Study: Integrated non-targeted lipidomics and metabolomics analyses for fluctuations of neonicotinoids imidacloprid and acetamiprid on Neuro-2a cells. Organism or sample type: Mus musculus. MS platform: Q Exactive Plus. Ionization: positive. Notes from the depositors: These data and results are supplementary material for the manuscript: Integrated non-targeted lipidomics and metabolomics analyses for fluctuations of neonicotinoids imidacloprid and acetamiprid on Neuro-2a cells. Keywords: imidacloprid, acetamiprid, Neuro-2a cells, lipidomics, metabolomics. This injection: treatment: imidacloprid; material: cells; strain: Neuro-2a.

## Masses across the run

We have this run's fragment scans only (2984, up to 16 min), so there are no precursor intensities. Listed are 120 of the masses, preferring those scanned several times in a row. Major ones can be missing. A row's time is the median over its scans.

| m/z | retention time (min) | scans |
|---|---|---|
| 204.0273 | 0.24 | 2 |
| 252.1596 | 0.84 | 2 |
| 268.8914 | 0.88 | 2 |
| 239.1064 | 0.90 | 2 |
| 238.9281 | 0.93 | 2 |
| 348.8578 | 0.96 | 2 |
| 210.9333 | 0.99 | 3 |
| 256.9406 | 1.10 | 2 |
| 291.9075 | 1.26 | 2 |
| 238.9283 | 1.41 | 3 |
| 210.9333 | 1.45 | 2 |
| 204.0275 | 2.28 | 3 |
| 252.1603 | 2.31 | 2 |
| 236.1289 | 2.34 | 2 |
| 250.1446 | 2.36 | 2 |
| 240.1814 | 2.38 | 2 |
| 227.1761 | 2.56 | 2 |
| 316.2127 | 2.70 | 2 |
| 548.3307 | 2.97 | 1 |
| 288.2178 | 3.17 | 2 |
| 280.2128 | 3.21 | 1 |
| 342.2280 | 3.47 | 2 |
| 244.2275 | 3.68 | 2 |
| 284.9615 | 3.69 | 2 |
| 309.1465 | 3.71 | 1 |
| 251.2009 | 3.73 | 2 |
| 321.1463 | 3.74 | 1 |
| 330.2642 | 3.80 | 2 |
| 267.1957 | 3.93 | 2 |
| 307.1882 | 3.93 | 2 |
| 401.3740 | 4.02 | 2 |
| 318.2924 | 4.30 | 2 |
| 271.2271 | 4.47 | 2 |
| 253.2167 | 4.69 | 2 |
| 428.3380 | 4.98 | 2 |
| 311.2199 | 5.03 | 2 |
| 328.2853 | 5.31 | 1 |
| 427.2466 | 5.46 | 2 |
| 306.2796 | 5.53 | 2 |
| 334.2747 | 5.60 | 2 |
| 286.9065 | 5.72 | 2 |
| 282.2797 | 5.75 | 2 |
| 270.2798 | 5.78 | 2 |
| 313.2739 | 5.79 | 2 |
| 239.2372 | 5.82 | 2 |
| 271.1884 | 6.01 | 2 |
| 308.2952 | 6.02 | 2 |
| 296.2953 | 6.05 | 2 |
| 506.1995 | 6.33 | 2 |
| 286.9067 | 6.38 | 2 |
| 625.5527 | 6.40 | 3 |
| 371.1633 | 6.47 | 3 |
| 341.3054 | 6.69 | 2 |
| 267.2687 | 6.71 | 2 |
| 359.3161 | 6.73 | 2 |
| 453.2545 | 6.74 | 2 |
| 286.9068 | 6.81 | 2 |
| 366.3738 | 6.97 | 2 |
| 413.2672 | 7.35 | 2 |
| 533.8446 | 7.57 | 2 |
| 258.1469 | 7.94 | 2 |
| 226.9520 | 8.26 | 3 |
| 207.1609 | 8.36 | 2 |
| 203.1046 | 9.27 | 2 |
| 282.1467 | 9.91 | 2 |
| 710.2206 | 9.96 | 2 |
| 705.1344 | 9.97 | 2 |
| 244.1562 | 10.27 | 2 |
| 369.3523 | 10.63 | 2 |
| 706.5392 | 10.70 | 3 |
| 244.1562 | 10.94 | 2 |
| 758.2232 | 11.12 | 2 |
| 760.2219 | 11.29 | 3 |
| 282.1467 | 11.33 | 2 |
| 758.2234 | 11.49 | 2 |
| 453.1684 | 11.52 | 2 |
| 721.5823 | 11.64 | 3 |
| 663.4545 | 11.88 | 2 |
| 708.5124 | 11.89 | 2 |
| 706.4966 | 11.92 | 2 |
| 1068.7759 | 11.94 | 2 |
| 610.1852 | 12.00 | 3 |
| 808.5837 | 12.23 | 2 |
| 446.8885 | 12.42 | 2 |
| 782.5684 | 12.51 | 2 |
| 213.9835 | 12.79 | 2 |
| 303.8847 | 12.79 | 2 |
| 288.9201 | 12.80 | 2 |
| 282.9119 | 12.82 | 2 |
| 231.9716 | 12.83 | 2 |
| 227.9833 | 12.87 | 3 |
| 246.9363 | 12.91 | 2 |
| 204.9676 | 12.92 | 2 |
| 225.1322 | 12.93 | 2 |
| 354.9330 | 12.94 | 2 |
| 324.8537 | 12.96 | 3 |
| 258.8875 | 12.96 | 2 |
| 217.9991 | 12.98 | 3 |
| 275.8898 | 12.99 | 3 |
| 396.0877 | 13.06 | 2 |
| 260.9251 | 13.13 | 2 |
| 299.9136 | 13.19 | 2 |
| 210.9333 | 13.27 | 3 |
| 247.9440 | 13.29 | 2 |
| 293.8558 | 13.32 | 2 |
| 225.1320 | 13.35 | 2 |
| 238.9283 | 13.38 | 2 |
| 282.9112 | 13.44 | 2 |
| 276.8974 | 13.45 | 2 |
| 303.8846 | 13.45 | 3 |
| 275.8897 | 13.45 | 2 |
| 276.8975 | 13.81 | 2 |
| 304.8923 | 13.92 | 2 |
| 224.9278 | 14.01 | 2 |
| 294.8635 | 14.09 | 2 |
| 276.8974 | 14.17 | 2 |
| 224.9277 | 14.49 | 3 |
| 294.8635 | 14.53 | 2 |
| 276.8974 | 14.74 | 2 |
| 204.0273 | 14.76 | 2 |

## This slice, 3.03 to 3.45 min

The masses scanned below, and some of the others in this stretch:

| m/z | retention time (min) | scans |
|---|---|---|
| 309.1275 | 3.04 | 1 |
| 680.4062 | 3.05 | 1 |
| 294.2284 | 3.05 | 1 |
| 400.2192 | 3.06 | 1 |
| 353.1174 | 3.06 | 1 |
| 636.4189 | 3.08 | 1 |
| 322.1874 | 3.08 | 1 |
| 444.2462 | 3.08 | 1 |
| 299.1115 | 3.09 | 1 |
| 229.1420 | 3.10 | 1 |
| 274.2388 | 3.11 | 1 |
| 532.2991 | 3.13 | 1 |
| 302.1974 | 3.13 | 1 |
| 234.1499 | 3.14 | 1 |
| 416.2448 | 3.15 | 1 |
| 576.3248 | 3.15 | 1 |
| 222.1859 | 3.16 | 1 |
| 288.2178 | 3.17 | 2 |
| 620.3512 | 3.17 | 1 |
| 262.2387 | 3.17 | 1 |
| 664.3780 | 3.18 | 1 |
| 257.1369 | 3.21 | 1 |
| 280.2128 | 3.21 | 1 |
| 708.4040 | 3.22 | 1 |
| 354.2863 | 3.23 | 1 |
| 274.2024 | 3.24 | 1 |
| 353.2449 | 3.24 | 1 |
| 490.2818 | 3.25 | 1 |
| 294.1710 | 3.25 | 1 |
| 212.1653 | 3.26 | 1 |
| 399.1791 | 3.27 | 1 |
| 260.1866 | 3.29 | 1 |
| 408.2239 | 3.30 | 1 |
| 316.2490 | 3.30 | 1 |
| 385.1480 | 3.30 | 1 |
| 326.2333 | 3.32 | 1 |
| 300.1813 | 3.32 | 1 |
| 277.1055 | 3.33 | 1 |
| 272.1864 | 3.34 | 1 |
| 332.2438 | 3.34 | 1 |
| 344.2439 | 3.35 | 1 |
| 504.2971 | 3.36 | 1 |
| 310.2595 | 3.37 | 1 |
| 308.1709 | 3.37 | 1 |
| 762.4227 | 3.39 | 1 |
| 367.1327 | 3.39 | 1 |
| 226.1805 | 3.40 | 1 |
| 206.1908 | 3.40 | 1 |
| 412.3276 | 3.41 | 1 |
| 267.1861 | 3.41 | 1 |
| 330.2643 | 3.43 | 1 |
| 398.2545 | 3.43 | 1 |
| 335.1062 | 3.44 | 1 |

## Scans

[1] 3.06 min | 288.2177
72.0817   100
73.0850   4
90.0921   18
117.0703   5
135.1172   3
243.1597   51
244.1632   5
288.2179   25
Tentative composition C15H30NO4+.

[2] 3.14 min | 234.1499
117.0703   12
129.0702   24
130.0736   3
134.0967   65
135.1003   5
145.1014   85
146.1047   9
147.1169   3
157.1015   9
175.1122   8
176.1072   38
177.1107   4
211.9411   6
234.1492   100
The ion is C14H20NO2+.

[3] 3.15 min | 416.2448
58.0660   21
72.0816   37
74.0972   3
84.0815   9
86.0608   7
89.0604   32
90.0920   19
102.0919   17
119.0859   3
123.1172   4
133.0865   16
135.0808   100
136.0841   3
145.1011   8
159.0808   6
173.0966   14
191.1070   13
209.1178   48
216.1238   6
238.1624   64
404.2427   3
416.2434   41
By mass alone: 102.0919 C5H12NO+, 90.0920 C4H12NO+, 89.0604 C4H9O2+, 72.0816 C4H10N+, 58.0660 C3H8N+. Commonly read as 89.0604 (polyethylene glycol unit), though other structures fit.

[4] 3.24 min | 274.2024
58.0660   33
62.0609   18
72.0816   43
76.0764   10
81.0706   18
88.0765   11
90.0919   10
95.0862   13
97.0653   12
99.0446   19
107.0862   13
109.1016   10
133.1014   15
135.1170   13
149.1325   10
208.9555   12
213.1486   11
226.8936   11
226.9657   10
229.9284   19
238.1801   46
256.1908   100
Tentative composition C14H28NO4+.

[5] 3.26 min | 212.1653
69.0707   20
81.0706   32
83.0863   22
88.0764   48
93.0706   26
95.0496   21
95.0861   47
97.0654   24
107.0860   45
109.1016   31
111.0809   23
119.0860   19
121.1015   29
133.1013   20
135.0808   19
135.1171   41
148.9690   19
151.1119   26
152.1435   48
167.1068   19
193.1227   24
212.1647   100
The ion is C12H22NO2+.

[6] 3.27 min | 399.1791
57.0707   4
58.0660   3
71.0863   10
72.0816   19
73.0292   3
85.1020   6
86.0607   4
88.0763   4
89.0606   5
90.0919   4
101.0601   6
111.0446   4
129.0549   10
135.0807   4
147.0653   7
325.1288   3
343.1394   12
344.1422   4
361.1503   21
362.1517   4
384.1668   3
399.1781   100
Tentative composition C21H28NaO6+. This ion alone may not settle the call.

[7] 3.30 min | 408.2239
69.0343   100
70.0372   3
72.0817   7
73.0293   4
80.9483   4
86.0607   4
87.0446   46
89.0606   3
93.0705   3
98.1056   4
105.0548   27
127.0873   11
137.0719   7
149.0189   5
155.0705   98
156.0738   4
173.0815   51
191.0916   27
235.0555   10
Likely formula C18H30O9 ([M+NH4]+, ion C18H34NO9+).
Possible structures for C18H30O9 [M+NH4]+ (probability): CCOC(=O)CC(C)OC(=O)CC(C)OC(=O)CC(C)OC(=O)CC(C)O (in silico) 0.21; something else 0.79

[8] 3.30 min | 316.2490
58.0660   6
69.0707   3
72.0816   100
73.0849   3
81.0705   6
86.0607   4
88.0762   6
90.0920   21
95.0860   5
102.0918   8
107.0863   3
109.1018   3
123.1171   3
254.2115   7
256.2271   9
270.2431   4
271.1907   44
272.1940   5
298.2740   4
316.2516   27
The ion is C17H34NO4+.

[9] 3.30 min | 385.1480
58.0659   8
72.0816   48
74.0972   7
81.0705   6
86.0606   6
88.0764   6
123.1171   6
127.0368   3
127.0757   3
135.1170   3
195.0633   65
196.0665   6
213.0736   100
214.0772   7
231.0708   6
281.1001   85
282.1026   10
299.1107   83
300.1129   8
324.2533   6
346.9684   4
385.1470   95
Likely CC(O)CC(=O)OC(C)CC(=O)OC(C)CC(=O)OC(C)CC(=O)O (C16H26O9, [M+Na]+).
Possible structures for C16H26O9 [M+Na]+ (probability): CC(O)CC(=O)OC(C)CC(=O)OC(C)CC(=O)OC(C)CC(=O)O 0.76; something else 0.24

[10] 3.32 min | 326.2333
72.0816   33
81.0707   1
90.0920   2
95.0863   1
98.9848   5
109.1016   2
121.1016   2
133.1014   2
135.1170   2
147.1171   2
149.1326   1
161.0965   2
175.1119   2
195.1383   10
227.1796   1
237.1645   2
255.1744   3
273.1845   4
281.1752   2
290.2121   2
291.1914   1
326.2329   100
By mass alone: 147.1171 C11H15+, 133.1014 C10H13+, 109.1016 C8H13+, 90.0920 C4H12NO+, 72.0816 C4H10N+. Tentative formulas, best first: C18H32NO4+ 0.79.

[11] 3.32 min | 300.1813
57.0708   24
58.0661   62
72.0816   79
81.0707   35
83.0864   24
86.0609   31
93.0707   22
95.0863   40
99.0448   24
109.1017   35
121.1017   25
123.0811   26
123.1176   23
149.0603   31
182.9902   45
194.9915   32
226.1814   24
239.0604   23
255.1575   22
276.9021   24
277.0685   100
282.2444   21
Neutral losses: C2H2O3 to 226.1814. Tentative composition C15H26NO5+. This spectrum alone may not be enough to confirm it.

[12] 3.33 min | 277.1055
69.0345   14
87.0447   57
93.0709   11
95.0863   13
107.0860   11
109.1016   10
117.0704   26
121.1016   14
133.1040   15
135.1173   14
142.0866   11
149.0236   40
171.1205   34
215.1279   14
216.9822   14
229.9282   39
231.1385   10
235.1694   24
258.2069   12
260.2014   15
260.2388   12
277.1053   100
By mass alone: 135.1173 C10H15+, 121.1016 C9H13+, 117.0704 C9H9+, 87.0447 C4H7O2+, 69.0345 C4H5O+.

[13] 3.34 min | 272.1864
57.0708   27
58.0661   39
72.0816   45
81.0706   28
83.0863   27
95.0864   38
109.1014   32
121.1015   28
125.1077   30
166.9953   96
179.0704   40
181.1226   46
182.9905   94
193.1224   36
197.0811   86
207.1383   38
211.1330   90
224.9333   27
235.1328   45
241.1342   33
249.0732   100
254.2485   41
Neutral losses: C3H9NO2 to 181.1226. Tentative composition C14H26NO4+. A better scan would help confirm this.

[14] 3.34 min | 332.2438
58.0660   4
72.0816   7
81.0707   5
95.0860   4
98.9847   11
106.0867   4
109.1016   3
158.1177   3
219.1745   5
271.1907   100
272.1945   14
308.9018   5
By mass alone: 72.0816 C4H10N+. Tentative formulas, best first: C17H34NO5+ 0.59.

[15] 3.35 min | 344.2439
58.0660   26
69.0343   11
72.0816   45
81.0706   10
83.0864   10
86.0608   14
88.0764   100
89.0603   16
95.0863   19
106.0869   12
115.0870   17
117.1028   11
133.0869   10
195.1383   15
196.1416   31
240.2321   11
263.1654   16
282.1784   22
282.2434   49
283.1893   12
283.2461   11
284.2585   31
Tentative composition C18H34NO5+. This spectrum alone may not be enough to confirm it.

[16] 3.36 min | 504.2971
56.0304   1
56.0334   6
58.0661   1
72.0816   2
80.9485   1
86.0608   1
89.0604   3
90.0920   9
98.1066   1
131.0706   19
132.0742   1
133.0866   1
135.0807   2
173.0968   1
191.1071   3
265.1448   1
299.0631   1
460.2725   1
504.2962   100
Tentative composition C28H42NO7+.

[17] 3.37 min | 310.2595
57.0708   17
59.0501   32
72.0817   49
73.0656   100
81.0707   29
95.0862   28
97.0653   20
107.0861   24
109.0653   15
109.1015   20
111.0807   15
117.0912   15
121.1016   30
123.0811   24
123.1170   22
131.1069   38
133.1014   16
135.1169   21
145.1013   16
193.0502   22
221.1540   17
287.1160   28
By mass alone: 95.0862 C7H11+, 81.0707 C6H9+, 73.0656 C4H9O+, 72.0817 C4H10N+, 59.0501 C3H7O+.

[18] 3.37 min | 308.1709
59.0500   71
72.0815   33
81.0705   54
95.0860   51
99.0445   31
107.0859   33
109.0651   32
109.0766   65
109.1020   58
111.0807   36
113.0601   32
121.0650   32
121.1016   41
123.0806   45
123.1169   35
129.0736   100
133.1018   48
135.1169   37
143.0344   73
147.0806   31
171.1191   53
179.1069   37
By mass alone: 109.1020 C8H13+, 109.0766 C6H9N2+, 95.0860 C7H11+, 81.0705 C6H9+, 59.0500 C3H7O+.

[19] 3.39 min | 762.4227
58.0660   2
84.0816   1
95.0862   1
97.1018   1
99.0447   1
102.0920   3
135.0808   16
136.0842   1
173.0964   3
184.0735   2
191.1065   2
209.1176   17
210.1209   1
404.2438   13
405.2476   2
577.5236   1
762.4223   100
By mass alone: 102.0920 C5H12NO+, 99.0447 C5H7O2+, 95.0862 C7H11+, 84.0816 C5H10N+, 58.0660 C3H8N+.

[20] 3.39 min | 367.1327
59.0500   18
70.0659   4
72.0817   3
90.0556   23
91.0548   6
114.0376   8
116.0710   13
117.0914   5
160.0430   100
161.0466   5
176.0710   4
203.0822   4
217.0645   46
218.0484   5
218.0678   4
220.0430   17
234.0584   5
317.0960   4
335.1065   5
Likely COC(=O)C(NC(=O)Cc1ccccc1)C1NC(C(=O)O)C(C)(C)S1 (C17H22N2O5S, [M+H]+).
Possible structures for C17H22N2O5S [M+H]+ (probability): COC(=O)C(NC(=O)Cc1ccccc1)C1NC(C(=O)O)C(C)(C)S1 0.71; something else 0.29

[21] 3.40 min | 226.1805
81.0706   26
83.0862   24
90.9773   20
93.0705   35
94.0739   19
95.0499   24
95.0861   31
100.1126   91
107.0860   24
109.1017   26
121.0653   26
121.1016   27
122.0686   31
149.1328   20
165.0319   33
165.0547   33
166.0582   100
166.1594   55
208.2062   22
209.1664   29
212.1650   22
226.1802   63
Neutral losses: C2H4O2 to 166.1594. The ion is C13H24NO2+. A better scan would help confirm this.
Possible structures (probability): 13-amino-13-oxotridecanoic acid, NC(=O)CCCCCCCCCCCC(=O)O as [M+H-H2O]+ (in silico) 0.08; azacyclotetradecane-2,14-dione, O=C1CCCCCCCCCCCC(=O)N1 as [M+H]+ 0.03; 12-(methylamino)-12-oxododecanoic acid, CNC(=O)CCCCCCCCCCC(=O)O as [M+H-H2O]+ 0.03; something else 0.86

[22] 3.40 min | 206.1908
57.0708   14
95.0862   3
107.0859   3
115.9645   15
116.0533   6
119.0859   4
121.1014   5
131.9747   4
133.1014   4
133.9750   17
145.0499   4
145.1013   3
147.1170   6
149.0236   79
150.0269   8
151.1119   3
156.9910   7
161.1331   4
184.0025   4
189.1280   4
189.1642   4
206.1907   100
Tentative composition C14H24N+. This spectrum alone may not be enough to confirm it.

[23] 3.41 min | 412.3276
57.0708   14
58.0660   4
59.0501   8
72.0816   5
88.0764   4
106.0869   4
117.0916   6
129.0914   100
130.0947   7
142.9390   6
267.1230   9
By mass alone: 129.0914 C7H13O2+, 117.0916 C6H13O2+, 59.0501 C3H7O+, 57.0708 C4H9+.

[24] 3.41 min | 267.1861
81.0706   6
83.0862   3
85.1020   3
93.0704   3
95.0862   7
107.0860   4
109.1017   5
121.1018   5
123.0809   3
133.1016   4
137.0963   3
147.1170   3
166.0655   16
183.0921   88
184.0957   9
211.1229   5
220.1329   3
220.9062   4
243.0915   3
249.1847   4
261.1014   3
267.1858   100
Tentative composition C18H23N2+.
Possible structures for C18H22N2 [M+H]+ (probability): CC(C)CC(C)N=C1C=CC(=Nc2ccccc2)C=C1 0.08; CCC(C)C(C)N=C1C=CC(=Nc2ccccc2)C=C1 0.04; something else 0.88

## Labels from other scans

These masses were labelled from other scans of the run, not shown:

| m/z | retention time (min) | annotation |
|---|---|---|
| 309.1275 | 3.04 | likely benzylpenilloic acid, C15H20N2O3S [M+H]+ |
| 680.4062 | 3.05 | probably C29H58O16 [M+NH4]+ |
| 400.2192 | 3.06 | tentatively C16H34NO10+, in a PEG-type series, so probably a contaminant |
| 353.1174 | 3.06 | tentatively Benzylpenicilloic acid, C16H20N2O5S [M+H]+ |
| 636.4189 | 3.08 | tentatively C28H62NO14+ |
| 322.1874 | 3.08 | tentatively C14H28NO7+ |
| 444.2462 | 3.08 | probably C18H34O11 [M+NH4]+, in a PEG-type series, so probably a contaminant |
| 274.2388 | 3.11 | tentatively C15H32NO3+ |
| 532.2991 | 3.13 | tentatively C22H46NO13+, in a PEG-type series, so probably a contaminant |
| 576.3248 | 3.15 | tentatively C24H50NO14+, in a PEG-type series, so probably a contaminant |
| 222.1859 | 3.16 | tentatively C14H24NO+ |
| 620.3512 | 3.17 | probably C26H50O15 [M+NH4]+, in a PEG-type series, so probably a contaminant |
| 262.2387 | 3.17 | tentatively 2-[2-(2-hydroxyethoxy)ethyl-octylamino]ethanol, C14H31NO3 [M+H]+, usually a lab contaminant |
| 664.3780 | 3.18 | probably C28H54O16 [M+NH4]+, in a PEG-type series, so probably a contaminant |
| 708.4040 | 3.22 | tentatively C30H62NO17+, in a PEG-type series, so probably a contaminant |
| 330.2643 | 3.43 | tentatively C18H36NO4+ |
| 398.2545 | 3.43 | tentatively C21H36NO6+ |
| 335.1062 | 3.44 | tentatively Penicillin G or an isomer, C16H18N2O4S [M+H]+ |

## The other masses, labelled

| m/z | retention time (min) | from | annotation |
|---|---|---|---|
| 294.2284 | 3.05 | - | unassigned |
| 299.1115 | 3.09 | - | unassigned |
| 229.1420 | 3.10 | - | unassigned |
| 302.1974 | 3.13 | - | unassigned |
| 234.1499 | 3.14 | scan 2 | C14H20NO2+ |
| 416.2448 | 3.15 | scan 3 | unassigned |
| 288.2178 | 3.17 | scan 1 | tentatively C15H30NO4+ |
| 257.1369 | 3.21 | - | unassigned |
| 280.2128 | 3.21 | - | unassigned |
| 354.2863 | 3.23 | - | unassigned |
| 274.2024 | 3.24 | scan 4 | tentatively C14H28NO4+ |
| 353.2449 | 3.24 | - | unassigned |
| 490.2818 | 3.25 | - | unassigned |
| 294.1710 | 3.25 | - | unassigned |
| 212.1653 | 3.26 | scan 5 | C12H22NO2+ |
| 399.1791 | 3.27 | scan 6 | tentatively C21H28NaO6+ |
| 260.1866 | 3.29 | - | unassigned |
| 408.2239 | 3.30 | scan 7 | probably C18H30O9 [M+NH4]+ |
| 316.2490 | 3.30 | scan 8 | C17H34NO4+ |
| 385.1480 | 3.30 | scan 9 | likely CC(O)CC(=O)OC(C)CC(=O)OC(C)CC(=O)OC(C)CC(=O)O, C16H26O9 [M+Na]+ |
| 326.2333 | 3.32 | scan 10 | unassigned |
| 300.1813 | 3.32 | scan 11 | tentatively C15H26NO5+ |
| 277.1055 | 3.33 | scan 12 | unassigned |
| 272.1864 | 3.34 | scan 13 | tentatively C14H26NO4+ |
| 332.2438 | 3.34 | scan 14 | unassigned |
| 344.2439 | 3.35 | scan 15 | tentatively C18H34NO5+ |
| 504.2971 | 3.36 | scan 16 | tentatively C28H42NO7+ |
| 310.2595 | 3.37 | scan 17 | unassigned |
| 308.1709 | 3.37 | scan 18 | unassigned |
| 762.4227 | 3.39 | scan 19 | unassigned |
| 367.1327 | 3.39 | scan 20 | likely COC(=O)C(NC(=O)Cc1ccccc1)C1NC(C(=O)O)C(C)(C)S1, C17H22N2O5S [M+H]+ |
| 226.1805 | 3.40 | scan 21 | probably C13H24NO2+ |
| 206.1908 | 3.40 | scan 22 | tentatively C14H24N+ |
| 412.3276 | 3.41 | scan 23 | unassigned |
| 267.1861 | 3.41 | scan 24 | tentatively C18H23N2+ |